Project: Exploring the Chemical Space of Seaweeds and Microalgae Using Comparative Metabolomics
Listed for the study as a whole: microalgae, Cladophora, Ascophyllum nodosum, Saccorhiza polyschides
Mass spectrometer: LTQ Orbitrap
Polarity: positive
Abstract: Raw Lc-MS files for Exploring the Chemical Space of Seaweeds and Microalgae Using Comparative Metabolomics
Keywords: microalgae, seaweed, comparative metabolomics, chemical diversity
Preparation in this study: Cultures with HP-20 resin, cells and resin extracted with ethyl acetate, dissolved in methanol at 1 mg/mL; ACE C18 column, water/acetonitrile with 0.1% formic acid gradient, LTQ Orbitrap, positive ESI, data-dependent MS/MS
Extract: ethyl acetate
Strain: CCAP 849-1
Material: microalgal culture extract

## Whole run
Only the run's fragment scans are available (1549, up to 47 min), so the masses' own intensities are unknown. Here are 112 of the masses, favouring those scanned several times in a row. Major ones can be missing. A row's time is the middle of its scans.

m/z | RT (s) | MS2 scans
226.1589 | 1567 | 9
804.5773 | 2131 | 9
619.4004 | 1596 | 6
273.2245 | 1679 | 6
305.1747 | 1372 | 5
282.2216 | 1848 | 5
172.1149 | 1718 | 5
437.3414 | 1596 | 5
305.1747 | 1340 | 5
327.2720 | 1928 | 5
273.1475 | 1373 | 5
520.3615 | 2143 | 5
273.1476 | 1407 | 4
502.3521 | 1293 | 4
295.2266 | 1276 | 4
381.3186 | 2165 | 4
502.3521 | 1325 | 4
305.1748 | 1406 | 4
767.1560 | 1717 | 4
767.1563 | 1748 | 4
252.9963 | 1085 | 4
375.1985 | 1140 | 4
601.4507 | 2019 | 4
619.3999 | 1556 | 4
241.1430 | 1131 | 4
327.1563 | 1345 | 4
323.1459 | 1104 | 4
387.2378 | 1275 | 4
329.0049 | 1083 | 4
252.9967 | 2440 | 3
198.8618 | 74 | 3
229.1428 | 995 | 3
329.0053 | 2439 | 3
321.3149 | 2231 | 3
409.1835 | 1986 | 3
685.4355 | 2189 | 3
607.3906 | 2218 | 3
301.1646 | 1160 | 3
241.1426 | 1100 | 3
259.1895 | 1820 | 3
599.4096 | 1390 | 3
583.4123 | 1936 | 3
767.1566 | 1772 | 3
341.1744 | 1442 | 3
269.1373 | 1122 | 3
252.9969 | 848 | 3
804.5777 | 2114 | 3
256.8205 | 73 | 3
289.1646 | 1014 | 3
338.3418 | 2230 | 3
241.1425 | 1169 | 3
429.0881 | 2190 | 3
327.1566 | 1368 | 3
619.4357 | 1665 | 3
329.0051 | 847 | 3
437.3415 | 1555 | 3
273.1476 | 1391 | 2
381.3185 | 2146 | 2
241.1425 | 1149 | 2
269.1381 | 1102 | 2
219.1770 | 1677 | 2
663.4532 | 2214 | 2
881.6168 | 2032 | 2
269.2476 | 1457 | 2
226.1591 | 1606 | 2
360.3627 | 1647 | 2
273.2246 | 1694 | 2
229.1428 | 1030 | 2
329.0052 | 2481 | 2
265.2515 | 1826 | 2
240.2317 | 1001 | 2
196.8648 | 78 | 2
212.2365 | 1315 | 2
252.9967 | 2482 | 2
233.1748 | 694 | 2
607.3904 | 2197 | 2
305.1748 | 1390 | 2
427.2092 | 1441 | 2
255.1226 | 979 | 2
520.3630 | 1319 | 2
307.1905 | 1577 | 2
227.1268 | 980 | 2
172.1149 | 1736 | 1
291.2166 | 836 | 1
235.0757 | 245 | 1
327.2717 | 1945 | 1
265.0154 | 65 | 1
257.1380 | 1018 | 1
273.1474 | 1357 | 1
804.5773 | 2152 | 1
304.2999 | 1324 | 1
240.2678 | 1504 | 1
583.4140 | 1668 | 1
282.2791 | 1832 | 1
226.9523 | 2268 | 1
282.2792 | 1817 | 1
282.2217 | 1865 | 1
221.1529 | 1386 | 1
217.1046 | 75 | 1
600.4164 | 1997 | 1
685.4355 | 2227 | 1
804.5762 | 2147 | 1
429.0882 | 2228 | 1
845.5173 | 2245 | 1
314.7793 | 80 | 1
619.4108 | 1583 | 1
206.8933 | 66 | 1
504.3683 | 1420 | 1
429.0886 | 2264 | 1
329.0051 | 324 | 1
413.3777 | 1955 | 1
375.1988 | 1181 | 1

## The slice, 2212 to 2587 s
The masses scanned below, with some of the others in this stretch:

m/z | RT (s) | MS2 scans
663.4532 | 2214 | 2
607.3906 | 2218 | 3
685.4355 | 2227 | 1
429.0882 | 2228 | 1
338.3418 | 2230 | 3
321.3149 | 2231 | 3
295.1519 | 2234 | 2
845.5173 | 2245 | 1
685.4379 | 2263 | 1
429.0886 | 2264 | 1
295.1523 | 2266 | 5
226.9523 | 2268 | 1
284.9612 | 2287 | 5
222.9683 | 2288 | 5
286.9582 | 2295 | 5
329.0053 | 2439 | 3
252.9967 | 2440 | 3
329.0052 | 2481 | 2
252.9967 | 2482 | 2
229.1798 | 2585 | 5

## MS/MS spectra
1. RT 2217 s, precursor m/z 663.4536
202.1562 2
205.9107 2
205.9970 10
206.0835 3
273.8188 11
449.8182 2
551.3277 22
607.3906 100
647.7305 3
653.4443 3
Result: [M+H]+ of C42H63O4P, probably Tris(2,4-di-tert-butylphenyl)phosphate, CC(C)(C)c1ccc(OP(=O)(Oc2ccc(C(C)(C)C)cc2C(C)(C)C)Oc2ccc(C(C)(C)C)cc2C(C)(C)C)c(C(C)(C)C)c1. (p = 0.82). Class: Organic phosphoric acids and derivatives. This scan alone may not settle the call.
Chance of each structure for C42H63O4P [M+H]+:
Tris(2,4-di-tert-butylphenyl)phosphate, CC(C)(C)c1ccc(OP(=O)(Oc2ccc(C(C)(C)C)cc2C(C)(C)C)Oc2ccc(C(C)(C)C)cc2C(C)(C)C)c(C(C)(C)C)c1 (0.82)
not listed (0.18)
Peaks:
551.3277 C34H48O4P+ (loss of C8H16)
607.3906 C38H56O4P+ (loss of C4H8)

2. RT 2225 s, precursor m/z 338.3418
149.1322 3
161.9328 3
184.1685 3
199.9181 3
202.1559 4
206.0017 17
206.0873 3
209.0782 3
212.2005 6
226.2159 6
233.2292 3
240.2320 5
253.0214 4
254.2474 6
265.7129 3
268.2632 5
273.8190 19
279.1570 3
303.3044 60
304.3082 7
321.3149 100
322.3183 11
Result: Ion formula C22H44NO+; adduct and structure open. (p = 1.00).
Peaks:
212.2005 C13H26NO+ (loss of C9H18)
226.2159 C14H28NO+ (loss of C8H16)
240.2320 C15H30NO+ (loss of C7H14)
254.2474 C16H32NO+ (loss of C6H12)
268.2632 C17H34NO+ (loss of C5H10)
303.3044 C22H39+ (loss of H2O + NH3)
321.3149 C22H41O+ (loss of NH3)

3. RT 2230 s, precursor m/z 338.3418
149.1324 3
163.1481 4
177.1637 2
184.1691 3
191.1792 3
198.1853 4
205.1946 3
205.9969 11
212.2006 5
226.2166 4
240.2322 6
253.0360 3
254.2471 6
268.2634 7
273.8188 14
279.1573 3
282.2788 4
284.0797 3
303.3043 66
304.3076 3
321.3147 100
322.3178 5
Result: Ion formula C22H44NO+; adduct and structure open. (p = 1.00).
Peaks:
212.2006 C13H26NO+ (loss of C9H18)
226.2166 C14H28NO+ (loss of C8H16)
240.2322 C15H30NO+ (loss of C7H14)
254.2471 C16H32NO+ (loss of C6H12)
268.2634 C17H34NO+ (loss of C5H10)
303.3043 C22H39+ (loss of H2O + NH3)
321.3147 C22H41O+ (loss of NH3)

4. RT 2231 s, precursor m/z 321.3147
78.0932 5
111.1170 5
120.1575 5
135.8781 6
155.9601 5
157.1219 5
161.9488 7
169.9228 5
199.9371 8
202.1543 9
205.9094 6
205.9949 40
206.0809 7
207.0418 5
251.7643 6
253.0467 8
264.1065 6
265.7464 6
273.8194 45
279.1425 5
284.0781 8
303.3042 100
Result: Tentative composition C22H41O+. Another ion of the same compound would help confirm this. (p = 0.72).
Peaks:
111.1170 C8H15+
303.3042 C22H39+ (loss of H2O)

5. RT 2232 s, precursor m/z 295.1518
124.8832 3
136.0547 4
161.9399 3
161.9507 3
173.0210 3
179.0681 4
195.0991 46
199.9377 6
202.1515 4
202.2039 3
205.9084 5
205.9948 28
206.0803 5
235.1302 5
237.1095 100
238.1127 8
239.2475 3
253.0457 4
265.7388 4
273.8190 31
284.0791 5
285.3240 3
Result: Tentative composition C14H24NaO5+. This spectrum alone may not be enough to confirm it. (p = 0.81).
Chance of each structure for C14H24O5 [M+Na]+:
CC(=O)OC1CC(C(C)(C)O)C(OC(C)=O)CC1C (0.23)
CC(=O)OCC(C)C1OCC(OC(C)=O)C(C)C1C (0.04)
CCC1(C(C)C)OC(OC(C)=O)C(OC(C)=O)C1C (0.03)
[(3R,4S)-2-acetyloxy-4,5,5-triethyloxolan-3-yl] acetate, CCC1C(OC(C)=O)C(OC(C)=O)OC1(CC)CC (0.03)
not listed (0.67)
Peaks:
179.0681 C8H12NaO3+ (loss of C6H12O2)
235.1302 C12H20NaO3+ (loss of C2H4O2)
237.1095 C11H18NaO4+ (loss of C3H6O)

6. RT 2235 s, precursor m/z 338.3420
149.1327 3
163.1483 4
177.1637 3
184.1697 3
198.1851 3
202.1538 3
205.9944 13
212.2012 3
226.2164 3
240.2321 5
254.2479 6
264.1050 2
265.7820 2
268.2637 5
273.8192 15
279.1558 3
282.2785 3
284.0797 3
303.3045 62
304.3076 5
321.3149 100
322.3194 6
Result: Ion formula C22H44NO+; adduct and structure open. (p = 0.99).
Peaks:
163.1483 C12H19+
240.2321 C15H30NO+ (loss of C7H14)
254.2479 C16H32NO+ (loss of C6H12)
268.2637 C17H34NO+ (loss of C5H10)
303.3045 C22H39+ (loss of H2O + NH3)
321.3149 C22H41O+ (loss of NH3)

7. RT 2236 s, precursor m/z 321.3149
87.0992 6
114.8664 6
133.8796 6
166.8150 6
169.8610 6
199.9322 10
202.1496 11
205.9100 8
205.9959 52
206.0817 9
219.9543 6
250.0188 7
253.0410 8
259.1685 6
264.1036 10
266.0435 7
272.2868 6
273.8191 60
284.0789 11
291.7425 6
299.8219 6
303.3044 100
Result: Ion formula C22H41O+; adduct and structure open. Another ion of the same compound would help confirm this. Much of the strong signal is not assigned to this ion.

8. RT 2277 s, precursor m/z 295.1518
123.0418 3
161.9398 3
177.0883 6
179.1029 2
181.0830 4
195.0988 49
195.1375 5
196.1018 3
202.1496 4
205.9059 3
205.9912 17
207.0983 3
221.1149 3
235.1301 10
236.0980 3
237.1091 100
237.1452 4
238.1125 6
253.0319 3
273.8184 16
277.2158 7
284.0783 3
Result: Tentative formulas, best first: C14H22F3O3+, score 0.09.

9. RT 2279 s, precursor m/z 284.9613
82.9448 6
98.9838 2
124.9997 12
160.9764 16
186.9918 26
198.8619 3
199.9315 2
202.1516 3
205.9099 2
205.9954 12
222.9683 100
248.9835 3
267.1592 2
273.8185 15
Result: [M+H]+ of C6H12Cl3O4P; a weak lead is Tris(2-chloroethyl) phosphate, O=P(OCCCl)(OCCCl)OCCCl or something close to it. (p = 0.54).
Chance of each structure for C6H12Cl3O4P [M+H]+:
Tris(2-chloroethyl) phosphate, O=P(OCCCl)(OCCCl)OCCCl (0.41)
not listed (0.59)

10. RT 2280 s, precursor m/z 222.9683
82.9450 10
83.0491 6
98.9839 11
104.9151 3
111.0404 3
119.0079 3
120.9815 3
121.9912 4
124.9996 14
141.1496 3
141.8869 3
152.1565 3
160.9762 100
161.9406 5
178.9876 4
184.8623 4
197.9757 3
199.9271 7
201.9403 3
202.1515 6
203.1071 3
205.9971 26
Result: Ion formula C4H10Cl2O4P+; adduct and structure open. Possibly formed in the source. (p = 0.95)

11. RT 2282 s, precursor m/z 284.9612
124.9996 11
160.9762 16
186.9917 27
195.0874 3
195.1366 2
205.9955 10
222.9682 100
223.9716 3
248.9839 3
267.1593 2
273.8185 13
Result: Tentative composition C6H13Cl3O4P+. This spectrum alone may not be enough to confirm it. (p = 0.82).
Chance of each structure for C6H12Cl3O4P [M+H]+:
Tris(2-chloroethyl) phosphate, O=P(OCCCl)(OCCCl)OCCCl (0.51)
not listed (0.49)

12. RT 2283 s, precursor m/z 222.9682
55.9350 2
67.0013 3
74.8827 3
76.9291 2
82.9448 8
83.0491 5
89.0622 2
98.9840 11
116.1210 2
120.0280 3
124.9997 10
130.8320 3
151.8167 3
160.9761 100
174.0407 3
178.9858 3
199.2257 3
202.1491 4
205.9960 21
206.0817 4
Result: Ion formula C4H10Cl2O4P+; adduct and structure open. Possibly formed in the source. (p = 0.94)

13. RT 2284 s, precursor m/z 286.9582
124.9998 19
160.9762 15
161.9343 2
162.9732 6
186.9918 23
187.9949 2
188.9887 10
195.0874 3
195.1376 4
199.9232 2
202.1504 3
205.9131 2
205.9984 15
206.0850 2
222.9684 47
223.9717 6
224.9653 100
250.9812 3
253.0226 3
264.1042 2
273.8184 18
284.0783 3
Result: Tentative composition C6H13Cl3O4P+. What was isolated is the M+2 isotope of that ion.

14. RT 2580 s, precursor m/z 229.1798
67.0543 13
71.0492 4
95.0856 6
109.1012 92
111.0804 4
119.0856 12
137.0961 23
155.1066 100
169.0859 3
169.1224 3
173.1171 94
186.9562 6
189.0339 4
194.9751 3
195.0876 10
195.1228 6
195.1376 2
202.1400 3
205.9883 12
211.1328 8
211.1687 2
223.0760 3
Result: C13H25O3+; most likely C13H24O3 as [M+H]+. No structure assigned. (p = 0.71).
Peaks:
67.0543 C5H7+ (loss of C8H18O3)
95.0856 C7H11+ (loss of C6H14O3)
109.1012 C8H13+ (loss of C5H12O3)
119.0856 C9H11+
155.1066 C9H15O2+ (loss of C4H10O)
173.1171 C9H17O3+ (loss of C4H8)

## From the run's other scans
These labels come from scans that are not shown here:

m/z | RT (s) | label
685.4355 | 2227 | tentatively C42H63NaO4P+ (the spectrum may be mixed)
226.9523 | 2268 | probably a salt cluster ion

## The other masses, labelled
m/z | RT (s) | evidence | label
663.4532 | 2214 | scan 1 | likely Tris(2,4-di-tert-butylphenyl)phosphate, C42H63O4P [M+H]+, usually a lab contaminant
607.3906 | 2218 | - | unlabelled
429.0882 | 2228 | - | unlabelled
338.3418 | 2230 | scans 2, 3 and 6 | C22H44NO+
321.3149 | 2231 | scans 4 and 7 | tentatively C22H41O+
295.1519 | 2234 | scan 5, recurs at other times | tentatively C14H24NaO5+ (perhaps background, or a peak's tail)
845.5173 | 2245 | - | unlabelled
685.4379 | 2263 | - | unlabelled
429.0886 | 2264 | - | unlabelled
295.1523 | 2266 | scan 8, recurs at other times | unlabelled (perhaps background, or a peak's tail)
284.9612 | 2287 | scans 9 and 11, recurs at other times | tentatively Tris(2-chloroethyl) phosphate or an isomer, C6H12Cl3O4P [M+H]+, usually a lab contaminant (perhaps background, or a peak's tail)
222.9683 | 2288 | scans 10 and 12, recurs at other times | probably C4H10Cl2O4P+ (perhaps background, or a peak's tail)
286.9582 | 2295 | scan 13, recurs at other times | perhaps an isotope peak of C6H13Cl3O4P+ (perhaps background, or a peak's tail)
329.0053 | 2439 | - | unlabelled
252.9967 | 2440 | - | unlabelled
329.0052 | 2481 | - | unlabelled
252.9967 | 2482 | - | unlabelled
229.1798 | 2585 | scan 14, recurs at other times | probably C13H24O3 [M+H]+ (perhaps background, or a peak's tail)